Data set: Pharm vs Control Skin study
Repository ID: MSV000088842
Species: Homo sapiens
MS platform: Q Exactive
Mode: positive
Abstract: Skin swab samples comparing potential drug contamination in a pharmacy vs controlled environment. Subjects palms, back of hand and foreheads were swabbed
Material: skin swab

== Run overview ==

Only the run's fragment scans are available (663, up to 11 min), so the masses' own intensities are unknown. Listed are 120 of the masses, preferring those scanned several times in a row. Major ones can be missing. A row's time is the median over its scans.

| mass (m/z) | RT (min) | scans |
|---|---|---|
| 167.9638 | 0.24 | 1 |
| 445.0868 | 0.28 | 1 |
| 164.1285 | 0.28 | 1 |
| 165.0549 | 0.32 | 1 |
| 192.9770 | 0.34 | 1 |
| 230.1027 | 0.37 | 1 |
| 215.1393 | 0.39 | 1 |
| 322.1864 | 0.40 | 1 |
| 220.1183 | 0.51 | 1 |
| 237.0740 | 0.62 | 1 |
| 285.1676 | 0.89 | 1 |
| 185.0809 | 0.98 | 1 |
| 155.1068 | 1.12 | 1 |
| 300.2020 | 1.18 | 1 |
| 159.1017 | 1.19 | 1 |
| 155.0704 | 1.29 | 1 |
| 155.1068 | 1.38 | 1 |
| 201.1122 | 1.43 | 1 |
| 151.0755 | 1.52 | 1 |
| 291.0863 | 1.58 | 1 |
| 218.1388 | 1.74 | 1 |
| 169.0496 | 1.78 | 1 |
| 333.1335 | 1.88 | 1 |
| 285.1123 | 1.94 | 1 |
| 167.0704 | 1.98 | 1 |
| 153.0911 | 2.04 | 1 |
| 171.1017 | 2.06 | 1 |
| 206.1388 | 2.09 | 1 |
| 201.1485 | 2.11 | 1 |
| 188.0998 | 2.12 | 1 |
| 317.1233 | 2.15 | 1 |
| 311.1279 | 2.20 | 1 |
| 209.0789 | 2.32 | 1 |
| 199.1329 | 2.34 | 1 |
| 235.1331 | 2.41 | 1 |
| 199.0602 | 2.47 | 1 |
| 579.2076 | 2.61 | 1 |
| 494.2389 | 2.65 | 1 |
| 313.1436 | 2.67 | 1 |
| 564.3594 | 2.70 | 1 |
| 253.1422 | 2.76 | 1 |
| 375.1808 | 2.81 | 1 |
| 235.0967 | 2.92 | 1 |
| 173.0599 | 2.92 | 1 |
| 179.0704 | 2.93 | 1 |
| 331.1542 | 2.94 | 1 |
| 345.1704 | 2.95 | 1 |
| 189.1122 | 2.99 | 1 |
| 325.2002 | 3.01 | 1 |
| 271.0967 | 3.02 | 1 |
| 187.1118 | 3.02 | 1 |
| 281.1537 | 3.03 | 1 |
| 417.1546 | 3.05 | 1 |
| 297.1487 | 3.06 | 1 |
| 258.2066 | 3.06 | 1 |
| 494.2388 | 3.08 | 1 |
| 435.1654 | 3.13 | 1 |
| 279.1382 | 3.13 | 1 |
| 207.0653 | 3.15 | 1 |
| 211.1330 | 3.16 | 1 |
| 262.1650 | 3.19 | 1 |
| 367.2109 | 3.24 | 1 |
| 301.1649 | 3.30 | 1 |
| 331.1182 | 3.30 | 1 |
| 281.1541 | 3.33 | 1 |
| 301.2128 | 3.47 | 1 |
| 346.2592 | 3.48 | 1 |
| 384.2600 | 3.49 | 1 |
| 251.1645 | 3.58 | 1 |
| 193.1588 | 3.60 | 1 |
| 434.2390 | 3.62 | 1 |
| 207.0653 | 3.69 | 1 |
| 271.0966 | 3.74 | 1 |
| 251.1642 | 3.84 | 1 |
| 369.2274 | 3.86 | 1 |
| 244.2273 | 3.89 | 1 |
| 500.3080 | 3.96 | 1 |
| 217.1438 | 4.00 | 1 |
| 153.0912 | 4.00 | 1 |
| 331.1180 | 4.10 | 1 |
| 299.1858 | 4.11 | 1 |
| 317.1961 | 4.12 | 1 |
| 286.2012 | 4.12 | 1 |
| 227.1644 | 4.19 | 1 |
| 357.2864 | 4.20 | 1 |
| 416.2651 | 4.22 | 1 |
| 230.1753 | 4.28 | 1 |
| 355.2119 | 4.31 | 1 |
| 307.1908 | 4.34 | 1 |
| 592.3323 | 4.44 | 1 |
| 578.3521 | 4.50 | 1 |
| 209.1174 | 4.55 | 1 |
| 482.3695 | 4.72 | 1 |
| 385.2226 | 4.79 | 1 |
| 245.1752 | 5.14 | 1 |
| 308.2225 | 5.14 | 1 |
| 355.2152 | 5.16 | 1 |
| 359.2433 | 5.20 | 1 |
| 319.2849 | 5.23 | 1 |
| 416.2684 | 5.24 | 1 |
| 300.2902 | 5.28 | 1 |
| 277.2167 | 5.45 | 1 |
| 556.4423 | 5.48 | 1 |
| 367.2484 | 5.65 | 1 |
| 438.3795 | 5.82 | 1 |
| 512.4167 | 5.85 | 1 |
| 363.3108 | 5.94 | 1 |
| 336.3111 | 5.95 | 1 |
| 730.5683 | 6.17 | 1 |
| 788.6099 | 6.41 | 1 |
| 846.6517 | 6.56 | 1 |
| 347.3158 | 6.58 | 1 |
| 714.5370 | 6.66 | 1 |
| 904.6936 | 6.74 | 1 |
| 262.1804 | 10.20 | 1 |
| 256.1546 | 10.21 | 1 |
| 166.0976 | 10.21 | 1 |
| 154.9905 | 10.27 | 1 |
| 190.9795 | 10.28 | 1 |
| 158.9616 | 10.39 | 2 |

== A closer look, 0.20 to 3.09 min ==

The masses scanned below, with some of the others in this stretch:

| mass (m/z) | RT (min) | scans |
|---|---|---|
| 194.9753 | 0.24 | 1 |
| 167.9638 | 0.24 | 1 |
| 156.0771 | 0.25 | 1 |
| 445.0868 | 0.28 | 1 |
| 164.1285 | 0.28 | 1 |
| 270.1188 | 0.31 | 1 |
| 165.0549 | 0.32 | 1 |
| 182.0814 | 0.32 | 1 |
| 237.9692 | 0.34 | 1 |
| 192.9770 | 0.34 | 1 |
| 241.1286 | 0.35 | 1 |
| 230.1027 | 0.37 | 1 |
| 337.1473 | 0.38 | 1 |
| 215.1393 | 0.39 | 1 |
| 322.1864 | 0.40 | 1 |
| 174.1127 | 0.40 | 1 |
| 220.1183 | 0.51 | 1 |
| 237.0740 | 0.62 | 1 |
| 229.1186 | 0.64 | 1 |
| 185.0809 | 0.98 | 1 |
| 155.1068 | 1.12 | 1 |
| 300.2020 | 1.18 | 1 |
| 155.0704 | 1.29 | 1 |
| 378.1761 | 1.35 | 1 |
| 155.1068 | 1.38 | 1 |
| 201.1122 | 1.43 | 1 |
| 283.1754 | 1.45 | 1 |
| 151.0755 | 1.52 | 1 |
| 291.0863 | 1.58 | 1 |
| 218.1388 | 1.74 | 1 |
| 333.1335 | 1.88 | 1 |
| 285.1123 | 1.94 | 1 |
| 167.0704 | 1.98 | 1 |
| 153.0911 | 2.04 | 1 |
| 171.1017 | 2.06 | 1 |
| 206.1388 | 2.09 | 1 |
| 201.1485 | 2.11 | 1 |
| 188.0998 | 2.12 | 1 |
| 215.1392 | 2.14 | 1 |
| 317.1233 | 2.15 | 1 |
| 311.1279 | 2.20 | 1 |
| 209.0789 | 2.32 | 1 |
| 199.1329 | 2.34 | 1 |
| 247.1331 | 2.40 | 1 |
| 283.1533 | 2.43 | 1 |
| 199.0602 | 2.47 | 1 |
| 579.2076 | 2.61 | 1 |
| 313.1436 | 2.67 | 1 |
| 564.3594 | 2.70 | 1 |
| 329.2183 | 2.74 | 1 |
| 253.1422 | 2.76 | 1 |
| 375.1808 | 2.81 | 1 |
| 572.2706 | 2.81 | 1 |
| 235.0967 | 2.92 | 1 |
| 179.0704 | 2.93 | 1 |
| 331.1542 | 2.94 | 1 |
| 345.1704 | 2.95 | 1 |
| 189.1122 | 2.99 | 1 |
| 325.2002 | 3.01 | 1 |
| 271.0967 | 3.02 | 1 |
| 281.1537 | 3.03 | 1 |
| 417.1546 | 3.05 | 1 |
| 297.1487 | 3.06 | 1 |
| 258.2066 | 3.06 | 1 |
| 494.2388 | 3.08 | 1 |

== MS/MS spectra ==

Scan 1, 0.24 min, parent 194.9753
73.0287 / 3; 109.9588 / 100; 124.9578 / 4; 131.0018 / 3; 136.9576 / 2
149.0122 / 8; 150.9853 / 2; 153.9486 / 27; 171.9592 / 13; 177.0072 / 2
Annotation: Reads as inorganic or metal-containing ion.

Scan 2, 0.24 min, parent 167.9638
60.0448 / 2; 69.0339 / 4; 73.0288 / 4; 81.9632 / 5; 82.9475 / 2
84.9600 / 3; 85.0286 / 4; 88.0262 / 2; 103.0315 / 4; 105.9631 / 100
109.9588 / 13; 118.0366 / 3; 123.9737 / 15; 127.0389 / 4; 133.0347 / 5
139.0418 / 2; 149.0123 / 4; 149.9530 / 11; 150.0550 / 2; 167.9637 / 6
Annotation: Reads as inorganic or metal-containing ion.

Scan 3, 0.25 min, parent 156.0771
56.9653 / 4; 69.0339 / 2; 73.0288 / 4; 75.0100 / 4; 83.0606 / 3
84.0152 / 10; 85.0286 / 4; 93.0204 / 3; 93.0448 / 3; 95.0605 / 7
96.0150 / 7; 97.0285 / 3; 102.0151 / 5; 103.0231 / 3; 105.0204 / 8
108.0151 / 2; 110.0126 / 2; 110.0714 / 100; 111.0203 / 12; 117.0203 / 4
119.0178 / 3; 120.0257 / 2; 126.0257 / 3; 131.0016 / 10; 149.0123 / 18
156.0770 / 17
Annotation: Tentatively histidine, NC(Cc1c[nH]cn1)C(=O)O (C6H9N3O2, [M+H]+).
Peaks: 156.0770 = precursor; 110.0714 = C5H8N3+ (CH2O2 lost); 95.0605 = C5H7N2+ (CH3NO2 lost); 85.0286 = C4H5O2+ (C2H5N3 lost); 73.0288 = C3H5O2+ (C3H5N3 lost)
Candidates for C6H9N3O2 [M+H]+, with the chance of each: 56% histidine, NC(Cc1c[nH]cn1)C(=O)O; 4% 3-Imidazolyl-alanine, NC(Cc1ncc[nH]1)C(=O)O; 3% Cc1ncc(N)n1CC(=O)O (in silico); 37% other

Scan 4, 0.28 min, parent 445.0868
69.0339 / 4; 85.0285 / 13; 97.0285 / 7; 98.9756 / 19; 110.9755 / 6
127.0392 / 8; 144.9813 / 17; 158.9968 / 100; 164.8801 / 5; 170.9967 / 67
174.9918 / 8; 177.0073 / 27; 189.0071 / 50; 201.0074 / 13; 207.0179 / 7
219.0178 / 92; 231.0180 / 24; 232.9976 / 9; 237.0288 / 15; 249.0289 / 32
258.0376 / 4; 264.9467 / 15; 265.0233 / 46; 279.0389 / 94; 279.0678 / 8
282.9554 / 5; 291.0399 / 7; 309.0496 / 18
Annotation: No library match. Formula: undetermined. Mass differences fit C6H12O6 to 265.0233. Small ions: 127.0392 C6H7O3+, 97.0285 C5H5O2+, 85.0285 C4H5O2+.

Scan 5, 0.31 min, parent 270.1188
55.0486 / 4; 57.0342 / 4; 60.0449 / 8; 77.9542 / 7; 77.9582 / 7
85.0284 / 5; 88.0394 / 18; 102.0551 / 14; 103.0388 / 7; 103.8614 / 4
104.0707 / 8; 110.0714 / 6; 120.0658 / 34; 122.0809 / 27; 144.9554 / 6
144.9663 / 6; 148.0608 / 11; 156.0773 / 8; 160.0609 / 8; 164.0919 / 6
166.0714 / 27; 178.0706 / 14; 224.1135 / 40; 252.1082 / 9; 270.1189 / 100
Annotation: C9H20NO8+; most likely C9H19NO8 as [M+H]+. No structure assigned.
Peaks: 270.1189 = precursor; 252.1082 = C9H18NO7+ (H2O lost); 224.1135 = C8H18NO6+ (CH2O2 lost); 178.0706 = C6H12NO5+ (C3H8O3 lost); 166.0714 = C5H12NO5+ (C4H8O3 lost); 164.0919 = C6H14NO4+ (C3H6O4 lost); 160.0609 = C6H10NO4+; 148.0608 = C5H10NO4+ (C4H10O4 lost); 122.0809 = C4H12NO3+ (C5H8O5 lost); 120.0658 = C4H10NO3+ (C5H10O5 lost); 104.0707 = C4H10NO2+ (C5H10O6 lost); 103.0388 = C4H7O3+ (C5H13NO5 lost); 102.0551 = C4H8NO2+ (C5H12O6 lost); 88.0394 = C3H6NO2+ (C6H14O6 lost); 85.0284 = C4H5O2+; 60.0449 = C2H6NO+; 57.0342 = C3H5O+

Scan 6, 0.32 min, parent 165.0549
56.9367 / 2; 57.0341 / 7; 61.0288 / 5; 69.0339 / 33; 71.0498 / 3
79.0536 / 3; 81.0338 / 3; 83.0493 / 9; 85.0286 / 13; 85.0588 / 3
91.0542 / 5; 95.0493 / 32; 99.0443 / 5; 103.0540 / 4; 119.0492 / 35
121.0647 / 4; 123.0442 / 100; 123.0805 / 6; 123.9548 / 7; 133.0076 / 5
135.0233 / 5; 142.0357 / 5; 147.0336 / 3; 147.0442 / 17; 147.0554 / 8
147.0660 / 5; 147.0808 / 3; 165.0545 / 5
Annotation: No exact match. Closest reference: Vanillin, COc1cc(C=O)ccc1O ([M+H]+ 153.0546), shifted by +12.0000 (+C). That gives C9H8O3 ([M+H]+). The scaffold is a hypothesis.
Peaks: 165.0545 = precursor; 147.0442 = C9H7O2+ (H2O lost); 123.0442 = C7H7O2+ (C2H2O lost); 119.0492 = C8H7O+ (CH2O2 lost); 99.0443 = C5H7O2+ (C4H2O lost); 95.0493 = C6H7O+ (C3H2O2 lost); 91.0542 = C7H7+ (C2H2O3 lost); 85.0286 = C4H5O2+ (C5H4O lost); 83.0493 = C5H7O+ (C4H2O2 lost); 81.0338 = C5H5O+ (C4H4O2 lost); 79.0536 = C6H7+ (C3H2O3 lost); 69.0339 = C4H5O+ (C5H4O2 lost); 61.0288 = C2H5O2+ (C7H4O lost); 57.0341 = C3H5O+ (C6H4O2 lost)

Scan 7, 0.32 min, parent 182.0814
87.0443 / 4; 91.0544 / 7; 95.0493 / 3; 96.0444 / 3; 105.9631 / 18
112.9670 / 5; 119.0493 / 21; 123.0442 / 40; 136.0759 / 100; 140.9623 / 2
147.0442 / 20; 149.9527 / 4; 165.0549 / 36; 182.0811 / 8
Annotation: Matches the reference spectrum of Tyrosine. Formula C9H11NO3, ion [M+H]+, structure NC(Cc1ccc(O)cc1)C(=O)O. Isomers are not excluded. Class: Organic acids and derivatives > Carboxylic acids and derivatives.
Peaks: 182.0811 = precursor; 165.0549 = C9H9O3+ (NH3 lost); 147.0442 = C9H7O2+ (H2O + NH3 lost); 136.0759 = C8H10NO+ (CH2O2 lost); 123.0442 = C7H7O2+ (C2H5NO lost); 119.0493 = C8H7O+ (CH5NO2 lost); 95.0493 = C6H7O+ (C3H5NO2 lost); 91.0544 = C7H7+ (C2H5NO3 lost)

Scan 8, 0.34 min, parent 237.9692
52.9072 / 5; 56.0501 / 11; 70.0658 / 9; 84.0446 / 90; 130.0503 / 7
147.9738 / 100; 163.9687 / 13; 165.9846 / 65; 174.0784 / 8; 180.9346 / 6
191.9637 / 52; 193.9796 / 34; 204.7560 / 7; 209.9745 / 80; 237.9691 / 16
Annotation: Reads as inorganic or metal-containing ion.

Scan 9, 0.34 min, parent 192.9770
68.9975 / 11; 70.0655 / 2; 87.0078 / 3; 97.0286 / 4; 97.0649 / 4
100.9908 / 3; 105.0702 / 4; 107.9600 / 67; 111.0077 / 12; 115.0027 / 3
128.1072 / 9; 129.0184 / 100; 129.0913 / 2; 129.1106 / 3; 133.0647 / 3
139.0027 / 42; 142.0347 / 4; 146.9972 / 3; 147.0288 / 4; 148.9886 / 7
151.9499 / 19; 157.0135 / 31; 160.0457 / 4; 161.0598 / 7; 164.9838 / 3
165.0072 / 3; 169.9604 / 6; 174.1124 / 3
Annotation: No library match. Formula: undetermined.

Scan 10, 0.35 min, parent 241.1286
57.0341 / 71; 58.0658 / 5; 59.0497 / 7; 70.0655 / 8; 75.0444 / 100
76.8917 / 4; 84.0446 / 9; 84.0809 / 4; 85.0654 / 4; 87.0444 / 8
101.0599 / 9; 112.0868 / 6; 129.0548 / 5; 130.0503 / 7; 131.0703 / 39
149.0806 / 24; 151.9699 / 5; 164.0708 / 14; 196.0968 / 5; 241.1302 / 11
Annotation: C9H21O7+; most likely C9H20O7 as [M+H]+. No structure assigned. Class: Glycerolipids.
Peaks: 241.1302 = precursor; 149.0806 = C6H13O4+ (C3H8O3 lost); 131.0703 = C6H11O3+; 129.0548 = C6H9O3+; 101.0599 = C5H9O2+; 87.0444 = C4H7O2+; 85.0654 = C5H9O+; 75.0444 = C3H7O2+ (C6H14O5 lost); 59.0497 = C3H7O+ (C6H14O6 lost); 57.0341 = C3H5O+
Candidates for C9H20O7 [M+H]+, with the chance of each: 24% OCC(O)COCC(O)COCC(O)CO; 5% OCC(O)COCC(CO)OCC(O)CO; 5% OCC(O)COCC(O)COC(CO)CO; 4% OCC(CO)OCC(O)COC(CO)CO; 3% OCC(CO)OCC(CO)OC(CO)CO; 59% other

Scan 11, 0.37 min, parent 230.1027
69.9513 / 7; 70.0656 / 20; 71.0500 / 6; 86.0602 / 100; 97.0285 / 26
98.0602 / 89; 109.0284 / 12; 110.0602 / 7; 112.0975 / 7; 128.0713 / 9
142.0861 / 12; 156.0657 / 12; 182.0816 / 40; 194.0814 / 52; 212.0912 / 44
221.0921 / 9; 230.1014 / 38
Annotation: Composition C10H16NO5+; not identified further.
Peaks: 230.1014 = precursor; 212.0912 = C10H14NO4+ (H2O lost); 194.0814 = C10H12NO3+ (2 H2O lost); 182.0816 = C9H12NO3+ (CH4O2 lost); 156.0657 = C7H10NO3+ (C3H6O2 lost); 142.0861 = C7H12NO2+ (C3H4O3 lost); 128.0713 = C6H10NO2+ (C4H6O3 lost); 110.0602 = C6H8NO+ (C4H8O4 lost); 109.0284 = C6H5O2+ (C4H11NO3 lost); 98.0602 = C5H8NO+ (C5H8O4 lost); 97.0285 = C5H5O2+ (C5H11NO3 lost); 86.0602 = C4H8NO+ (C6H8O4 lost); 71.0500 = C4H7O+ (C6H9NO4 lost); 70.0656 = C4H8N+ (C6H8O5 lost)

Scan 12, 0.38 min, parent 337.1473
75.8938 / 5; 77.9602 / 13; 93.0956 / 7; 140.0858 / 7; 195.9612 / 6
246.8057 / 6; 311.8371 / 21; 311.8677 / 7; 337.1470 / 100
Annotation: Tentative composition C12H26NaO9+. Another ion of the same compound would help confirm this.

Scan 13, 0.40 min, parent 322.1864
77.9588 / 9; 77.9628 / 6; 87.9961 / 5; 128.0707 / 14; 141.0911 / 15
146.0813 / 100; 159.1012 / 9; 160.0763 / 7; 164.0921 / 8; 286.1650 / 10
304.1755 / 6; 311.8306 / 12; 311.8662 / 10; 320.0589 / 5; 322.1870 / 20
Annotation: Tentative composition C14H28NO7+.
Peaks: 322.1870 = precursor; 304.1755 = C14H26NO6+ (H2O lost); 286.1650 = C14H24NO5+ (2 H2O lost); 164.0921 = C6H14NO4+ (C8H14O3 lost); 160.0763 = C10H10NO+; 159.1012 = C8H15O3+ (C6H13NO4 lost); 146.0813 = C6H12NO3+ (C8H16O4 lost); 141.0911 = C8H13O2+ (C6H15NO5 lost); 128.0707 = C6H10NO2+ (C8H18O5 lost)

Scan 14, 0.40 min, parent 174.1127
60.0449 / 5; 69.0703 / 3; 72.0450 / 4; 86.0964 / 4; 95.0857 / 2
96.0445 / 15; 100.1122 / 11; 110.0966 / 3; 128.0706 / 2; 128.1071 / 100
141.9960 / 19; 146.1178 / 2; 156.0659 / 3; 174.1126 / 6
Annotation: Composition C8H16NO3+; not identified further. Class: Carboxylic acids and derivatives.
Peaks: 174.1126 = precursor; 128.1071 = C7H14NO+ (CH2O2 lost); 100.1122 = C6H14N+ (C2H2O3 lost); 96.0445 = C5H6NO+; 72.0450 = C3H6NO+ (C5H10O2 lost); 60.0449 = C2H6NO+ (C6H10O2 lost)
Candidates for C8H15NO3 [M+H]+, with the chance of each: 14% CC(C)CC(NCC=O)C(=O)O (in silico); 86% other

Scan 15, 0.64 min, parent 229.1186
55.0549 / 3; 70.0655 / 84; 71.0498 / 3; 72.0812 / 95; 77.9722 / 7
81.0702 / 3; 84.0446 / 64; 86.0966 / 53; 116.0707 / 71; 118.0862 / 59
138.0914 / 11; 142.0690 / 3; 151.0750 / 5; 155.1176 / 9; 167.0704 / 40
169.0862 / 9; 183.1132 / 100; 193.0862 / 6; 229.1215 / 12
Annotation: [M+H]+, C10H16N2O4, CC(C)C(NC(=O)C1CCC(=O)N1)C(=O)O, Pyroglutamylvaline [level 2] Stereochemistry is not determined. (Organic acids and derivatives / Carboxylic acids and derivatives).
Peaks: 183.1132 = C9H15N2O2+ (CH2O2 lost); 155.1176 = C8H15N2O+ (C2H2O3 lost); 138.0914 = C8H12NO+ (C2H5NO3 lost); 118.0862 = C5H12NO2+ (C5H5NO2 lost); 116.0707 = C5H10NO2+ (C5H7NO2 lost); 86.0966 = C5H12N+ (C5H5NO4 lost); 84.0446 = C4H6NO+ (C6H11NO3 lost); 72.0812 = C4H10N+ valine immonium; 70.0655 = C4H8N+ pyrrolinium (proline/pyrrolidine immonium); 55.0549 = C4H7+ (C6H10N2O4 lost)

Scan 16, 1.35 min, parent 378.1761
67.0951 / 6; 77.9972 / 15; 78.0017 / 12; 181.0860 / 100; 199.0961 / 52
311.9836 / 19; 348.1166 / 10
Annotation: [M+NH4]+ of C16H24O9; a weak lead is Deoxyloganic acid (Not validated), CC1CCC2C(C(=O)O)=COC(OC3OC(CO)C(O)C(O)C3O)C12 or something close to it.
Peaks: 199.0961 = C10H15O4+ (C6H13NO5 lost); 181.0860 = C10H13O3+ (C6H15NO6 lost)

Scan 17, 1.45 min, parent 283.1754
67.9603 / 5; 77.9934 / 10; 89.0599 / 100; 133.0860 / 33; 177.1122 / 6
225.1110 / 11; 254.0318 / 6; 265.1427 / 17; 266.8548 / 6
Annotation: Hexaethylene glycol, OCCOCCOCCOCCOCCOCCO; C12H26O7, [M+H]+. No standard was run. Class: Organooxygen compounds.
Peaks: 177.1122 = C8H17O4+ (C4H10O3 lost); 133.0860 = C6H13O3+ (C6H14O4 lost); 89.0599 = C4H9O2+ (C8H18O5 lost)
Candidates for C12H26O7 [M+H]+, with the chance of each: 91% Hexaethylene glycol, OCCOCCOCCOCCOCCOCCO; 9% other

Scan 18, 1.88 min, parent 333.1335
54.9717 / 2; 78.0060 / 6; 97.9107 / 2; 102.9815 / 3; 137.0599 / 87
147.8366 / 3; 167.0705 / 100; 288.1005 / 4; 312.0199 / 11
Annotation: Composition C18H21O6+; not identified further.
Peaks: 167.0705 = C9H11O3+ (C9H10O3 lost); 137.0599 = C8H9O2+ (C10H12O4 lost)

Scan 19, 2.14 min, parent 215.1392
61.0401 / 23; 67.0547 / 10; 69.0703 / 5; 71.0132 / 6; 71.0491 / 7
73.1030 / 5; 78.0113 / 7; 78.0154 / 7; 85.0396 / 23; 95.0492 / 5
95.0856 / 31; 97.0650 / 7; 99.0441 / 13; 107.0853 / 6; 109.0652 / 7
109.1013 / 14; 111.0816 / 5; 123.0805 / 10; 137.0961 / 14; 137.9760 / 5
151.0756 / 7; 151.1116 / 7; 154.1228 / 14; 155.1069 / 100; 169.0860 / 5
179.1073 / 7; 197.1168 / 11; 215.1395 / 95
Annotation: C10H19N2O3+; most likely C10H18N2O3 as [M+H]+. No structure assigned.
Peaks: 215.1395 = precursor; 169.0860 = C9H13O3+ (CH6N2 lost); 155.1069 = C9H15O2+ (CH4N2O lost); 154.1228 = C9H16NO+ (CH3NO2 lost); 151.0756 = C9H11O2+; 137.0961 = C9H13O+ (CH6N2O2 lost); 123.0805 = C8H11O+ (C2H8N2O2 lost); 109.1013 = C8H13+ (C2H6N2O3 lost); 109.0652 = C7H9O+ (C3H10N2O2 lost); 107.0853 = C8H11+ (C2H8N2O3 lost); 99.0441 = C5H7O2+ (C5H12N2O lost); 97.0650 = C6H9O+ (C4H10N2O2 lost); 95.0856 = C7H11+ (C3H8N2O3 lost); 95.0492 = C6H7O+ (C4H12N2O2 lost); 85.0396 = C3H5N2O+ (C7H14O2 lost); 71.0491 = C4H7O+ (C6H12N2O2 lost); 71.0132 = C3H3O2+ (C7H16N2O lost); 69.0703 = C5H9+ (C5H10N2O3 lost); 67.0547 = C5H7+ (C5H12N2O3 lost)
Candidates for C10H18N2O3 [M+H]+, with the chance of each: 33% Dethiobiotin, CC1NC(=O)NC1CCCCCC(=O)O; 67% other

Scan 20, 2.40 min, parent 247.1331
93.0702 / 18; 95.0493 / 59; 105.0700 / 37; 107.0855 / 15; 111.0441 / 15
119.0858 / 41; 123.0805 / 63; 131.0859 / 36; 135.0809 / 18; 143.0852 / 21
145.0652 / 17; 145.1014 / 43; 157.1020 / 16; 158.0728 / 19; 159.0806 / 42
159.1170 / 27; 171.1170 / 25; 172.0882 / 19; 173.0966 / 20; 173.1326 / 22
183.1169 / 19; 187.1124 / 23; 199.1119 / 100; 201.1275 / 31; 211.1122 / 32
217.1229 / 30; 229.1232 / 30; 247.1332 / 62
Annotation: Composition C15H19O3+; not identified further.
Peaks: 247.1332 = precursor; 229.1232 = C15H17O2+ (H2O lost); 217.1229 = C14H17O2+ (CH2O lost); 211.1122 = C15H15O+ (2 H2O lost); 201.1275 = C14H17O+ (CH2O2 lost); 199.1119 = C14H15O+ (CH4O2 lost); 187.1124 = C13H15O+ (C2H4O2 lost); 183.1169 = C14H15+ (CH2O2 + H2O lost); 173.1326 = C13H17+ (C2H2O3 lost); 173.0966 = C12H13O+ (C3H6O2 lost); 172.0882 = C12H12O+•; 171.1170 = C13H15+ (C2H4O3 lost); 159.1170 = C12H15+ (C3H4O3 lost); 159.0806 = C11H11O+ (C4H8O2 lost); 158.0728 = C11H10O+•; 157.1020 = C12H13+ (C3H6O3 lost); 145.1014 = C11H13+ (C4H6O3 lost); 145.0652 = C10H9O+ (C5H10O2 lost); 143.0852 = C11H11+ (C4H8O3 lost); 135.0809 = C9H11O+ (C6H8O2 lost); 131.0859 = C10H11+ (C5H8O3 lost); 123.0805 = C8H11O+ (C7H8O2 lost); 119.0858 = C9H11+ (C6H8O3 lost); 111.0441 = C6H7O2+ (C9H12O lost); 107.0855 = C8H11+ (C7H8O3 lost); 105.0700 = C8H9+ (C7H10O3 lost); 95.0493 = C6H7O+ (C9H12O2 lost); 93.0702 = C7H9+ (C8H10O3 lost)

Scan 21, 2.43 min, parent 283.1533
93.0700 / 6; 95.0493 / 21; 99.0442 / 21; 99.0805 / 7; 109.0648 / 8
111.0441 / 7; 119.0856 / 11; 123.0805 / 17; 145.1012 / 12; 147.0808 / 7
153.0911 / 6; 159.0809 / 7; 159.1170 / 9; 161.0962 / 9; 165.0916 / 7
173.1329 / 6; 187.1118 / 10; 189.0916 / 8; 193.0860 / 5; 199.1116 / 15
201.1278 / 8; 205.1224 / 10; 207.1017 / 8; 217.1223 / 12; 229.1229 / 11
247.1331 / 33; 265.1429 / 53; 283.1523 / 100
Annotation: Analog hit: 14-Hydroxy-Parthenolide | C=C1C(=O)OC2C1CCC(CO)=CCCC1(C)OC21 | [M+H]+ | delta +18.0106 | +H2O. Ion formula C15H23O5+. Treat the relationship as a lead only.
Peaks: 283.1523 = precursor; 265.1429 = C15H21O4+ (H2O lost); 247.1331 = C15H19O3+ (2 H2O lost); 229.1229 = C15H17O2+ (3 H2O lost); 217.1223 = C14H17O2+; 207.1017 = C12H15O3+ (C3H8O2 lost); 205.1224 = C13H17O2+ (C2H6O3 lost); 201.1278 = C14H17O+; 199.1116 = C14H15O+; 189.0916 = C12H13O2+; 187.1118 = C13H15O+; 173.1329 = C13H17+ (C2H6O5 lost); 165.0916 = C10H13O2+ (C5H10O3 lost); 161.0962 = C11H13O+ (C4H10O4 lost); 159.1170 = C12H15+ (C3H8O5 lost); 153.0911 = C9H13O2+ (C6H10O3 lost); 147.0808 = C10H11O+ (C5H12O4 lost); 145.1012 = C11H13+ (C4H10O5 lost); 123.0805 = C8H11O+ (C7H12O4 lost); 119.0856 = C9H11+ (C6H12O5 lost); 109.0648 = C7H9O+ (C8H14O4 lost); 99.0805 = C6H11O+ (C9H12O4 lost); 93.0700 = C7H9+ (C8H14O5 lost)

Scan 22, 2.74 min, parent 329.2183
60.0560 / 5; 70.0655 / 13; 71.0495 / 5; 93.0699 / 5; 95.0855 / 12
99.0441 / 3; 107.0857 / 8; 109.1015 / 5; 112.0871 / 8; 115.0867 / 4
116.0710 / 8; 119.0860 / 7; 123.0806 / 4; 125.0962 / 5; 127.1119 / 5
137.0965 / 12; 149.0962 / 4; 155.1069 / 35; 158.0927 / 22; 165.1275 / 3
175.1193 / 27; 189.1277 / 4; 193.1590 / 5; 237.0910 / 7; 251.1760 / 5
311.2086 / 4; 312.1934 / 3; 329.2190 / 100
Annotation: C15H29N4O4+; most likely C15H28N4O4 as [M+H]+. No structure assigned. Class: Carboxylic acids and derivatives.
Peaks: 329.2190 = precursor; 311.2086 = C15H27N4O3+ (H2O lost); 251.1760 = C14H23N2O2+ (CH6N2O2 lost); 193.1590 = C13H21O+ (C2H8N4O3 lost); 189.1277 = C13H17O+; 175.1193 = C6H15N4O2+ (C9H14O2 lost); 165.1275 = C11H17O+ (C4H12N4O3 lost); 158.0927 = C6H12N3O2+ (C9H17NO2 lost); 155.1069 = C9H15O2+ (C6H14N4O2 lost); 149.0962 = C10H13O+ (C5H16N4O3 lost); 137.0965 = C9H13O+ (C6H16N4O3 lost); 127.1119 = C8H15O+; 125.0962 = C8H13O+; 123.0806 = C8H11O+; 119.0860 = C9H11+; 116.0710 = C5H10NO2+; 115.0867 = C5H11N2O+; 112.0871 = C5H10N3+; 109.1015 = C8H13+; 107.0857 = C8H11+; 99.0441 = C5H7O2+; 95.0855 = C7H11+; 93.0699 = C7H9+; 71.0495 = C4H7O+; 70.0655 = C4H8N+

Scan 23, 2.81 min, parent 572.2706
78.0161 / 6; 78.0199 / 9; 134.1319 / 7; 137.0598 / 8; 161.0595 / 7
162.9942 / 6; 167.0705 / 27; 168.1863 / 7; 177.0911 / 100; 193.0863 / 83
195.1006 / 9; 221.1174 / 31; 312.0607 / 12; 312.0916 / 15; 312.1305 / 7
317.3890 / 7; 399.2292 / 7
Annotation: C27H42NO12+; most likely C27H38O12 as [M+NH4]+. No structure assigned.
Peaks: 221.1174 = C13H17O3+; 193.0863 = C11H13O3+; 177.0911 = C11H13O2+; 167.0705 = C9H11O3+; 161.0595 = C10H9O2+; 137.0598 = C8H9O2+

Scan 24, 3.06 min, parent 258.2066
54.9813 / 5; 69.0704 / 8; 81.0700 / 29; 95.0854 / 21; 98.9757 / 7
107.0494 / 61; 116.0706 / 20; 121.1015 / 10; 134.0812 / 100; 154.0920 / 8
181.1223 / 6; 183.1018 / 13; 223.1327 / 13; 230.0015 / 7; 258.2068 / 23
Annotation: Tentative composition C14H28NO3+.
Peaks: 258.2068 = precursor; 181.1223 = C11H17O2+; 134.0812 = C5H12NO3+ (C9H16 lost); 121.1015 = C9H13+; 116.0706 = C5H10NO2+ (C9H18O lost); 107.0494 = C7H7O+; 95.0854 = C7H11+ (C7H17NO3 lost); 81.0700 = C6H9+ (C8H19NO3 lost); 69.0704 = C5H9+ (C9H19NO3 lost)

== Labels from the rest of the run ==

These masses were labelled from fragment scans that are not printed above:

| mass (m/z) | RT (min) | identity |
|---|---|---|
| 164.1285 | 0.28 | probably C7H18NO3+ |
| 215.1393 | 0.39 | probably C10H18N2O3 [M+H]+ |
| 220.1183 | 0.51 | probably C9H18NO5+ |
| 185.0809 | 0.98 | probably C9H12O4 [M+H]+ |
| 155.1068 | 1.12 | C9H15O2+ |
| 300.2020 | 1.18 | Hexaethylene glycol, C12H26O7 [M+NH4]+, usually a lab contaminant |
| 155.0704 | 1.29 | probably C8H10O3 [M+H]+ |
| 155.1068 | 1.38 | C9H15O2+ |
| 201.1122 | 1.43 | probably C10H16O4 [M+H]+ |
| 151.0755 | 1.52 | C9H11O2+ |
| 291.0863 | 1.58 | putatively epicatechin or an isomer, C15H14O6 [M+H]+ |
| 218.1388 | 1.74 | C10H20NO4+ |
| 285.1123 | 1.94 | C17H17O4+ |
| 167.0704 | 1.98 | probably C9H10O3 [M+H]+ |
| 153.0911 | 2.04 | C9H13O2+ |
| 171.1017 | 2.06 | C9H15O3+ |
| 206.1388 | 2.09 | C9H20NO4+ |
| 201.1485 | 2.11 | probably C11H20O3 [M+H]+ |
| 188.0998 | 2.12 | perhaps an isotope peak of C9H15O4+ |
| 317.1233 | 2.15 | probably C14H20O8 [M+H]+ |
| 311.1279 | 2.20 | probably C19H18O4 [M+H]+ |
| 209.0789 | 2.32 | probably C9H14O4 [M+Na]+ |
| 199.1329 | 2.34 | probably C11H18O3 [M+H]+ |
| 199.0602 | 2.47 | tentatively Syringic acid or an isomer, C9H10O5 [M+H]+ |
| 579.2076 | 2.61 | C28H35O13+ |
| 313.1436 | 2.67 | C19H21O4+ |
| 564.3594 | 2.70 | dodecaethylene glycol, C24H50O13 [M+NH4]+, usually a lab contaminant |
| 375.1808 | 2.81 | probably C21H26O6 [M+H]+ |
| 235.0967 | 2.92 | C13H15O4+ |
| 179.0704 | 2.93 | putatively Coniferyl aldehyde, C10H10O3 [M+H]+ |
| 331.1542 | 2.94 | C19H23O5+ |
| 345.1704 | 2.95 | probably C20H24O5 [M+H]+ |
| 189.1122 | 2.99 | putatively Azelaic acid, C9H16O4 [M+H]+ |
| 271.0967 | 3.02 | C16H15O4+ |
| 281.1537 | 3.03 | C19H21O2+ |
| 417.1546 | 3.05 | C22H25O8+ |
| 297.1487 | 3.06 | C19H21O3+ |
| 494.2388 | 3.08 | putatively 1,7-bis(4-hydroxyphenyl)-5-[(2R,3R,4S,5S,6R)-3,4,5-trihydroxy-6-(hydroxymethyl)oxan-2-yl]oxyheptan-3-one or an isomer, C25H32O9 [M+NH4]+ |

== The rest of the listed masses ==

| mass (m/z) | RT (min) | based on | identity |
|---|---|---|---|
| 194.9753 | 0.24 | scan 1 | probably an inorganic or metal-containing ion |
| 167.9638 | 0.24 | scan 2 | probably an inorganic or metal-containing ion |
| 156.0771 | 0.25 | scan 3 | tentatively histidine, C6H9N3O2 [M+H]+ |
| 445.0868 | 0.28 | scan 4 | no label |
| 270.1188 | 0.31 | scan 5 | probably C9H19NO8 [M+H]+ |
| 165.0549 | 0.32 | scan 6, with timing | probably [M+H-NH3]+ of the molecule that gives 182.0814 (putatively Tyrosine) |
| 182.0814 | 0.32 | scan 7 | putatively Tyrosine, C9H11NO3 [M+H]+ |
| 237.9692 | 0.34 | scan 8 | probably an inorganic or metal-containing ion |
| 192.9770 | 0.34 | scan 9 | no label |
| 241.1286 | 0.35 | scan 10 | probably C9H20O7 [M+H]+ |
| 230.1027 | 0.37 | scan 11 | C10H16NO5+ |
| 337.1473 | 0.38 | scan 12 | tentatively C12H26NaO9+ |
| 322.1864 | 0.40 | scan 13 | tentatively C14H28NO7+ |
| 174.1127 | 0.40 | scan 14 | C8H16NO3+ |
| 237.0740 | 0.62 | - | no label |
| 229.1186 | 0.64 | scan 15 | putatively Pyroglutamylvaline, C10H16N2O4 [M+H]+ |
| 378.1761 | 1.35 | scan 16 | tentatively Deoxyloganic acid (Not validated) or an isomer, C16H24O9 [M+NH4]+ |
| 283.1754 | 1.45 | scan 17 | Hexaethylene glycol, C12H26O7 [M+H]+, usually a lab contaminant |
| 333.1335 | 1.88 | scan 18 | C18H21O6+ |
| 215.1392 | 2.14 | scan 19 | probably C10H18N2O3 [M+H]+ |
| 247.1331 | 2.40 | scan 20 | C15H19O3+ |
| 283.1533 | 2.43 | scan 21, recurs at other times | C15H23O5+ (perhaps background, or a peak's tail) |
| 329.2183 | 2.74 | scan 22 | probably C15H28N4O4 [M+H]+ |
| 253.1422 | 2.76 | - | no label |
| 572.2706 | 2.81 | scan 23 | probably C27H38O12 [M+NH4]+ |
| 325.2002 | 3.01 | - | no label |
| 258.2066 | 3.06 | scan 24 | tentatively C14H28NO3+ |

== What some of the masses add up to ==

- At 0.32 min, 2 masses probably come from one molecule, putatively Tyrosine (C9H11NO3): 182.0814 [M+H]+ and 165.0549 [M+H-NH3]+.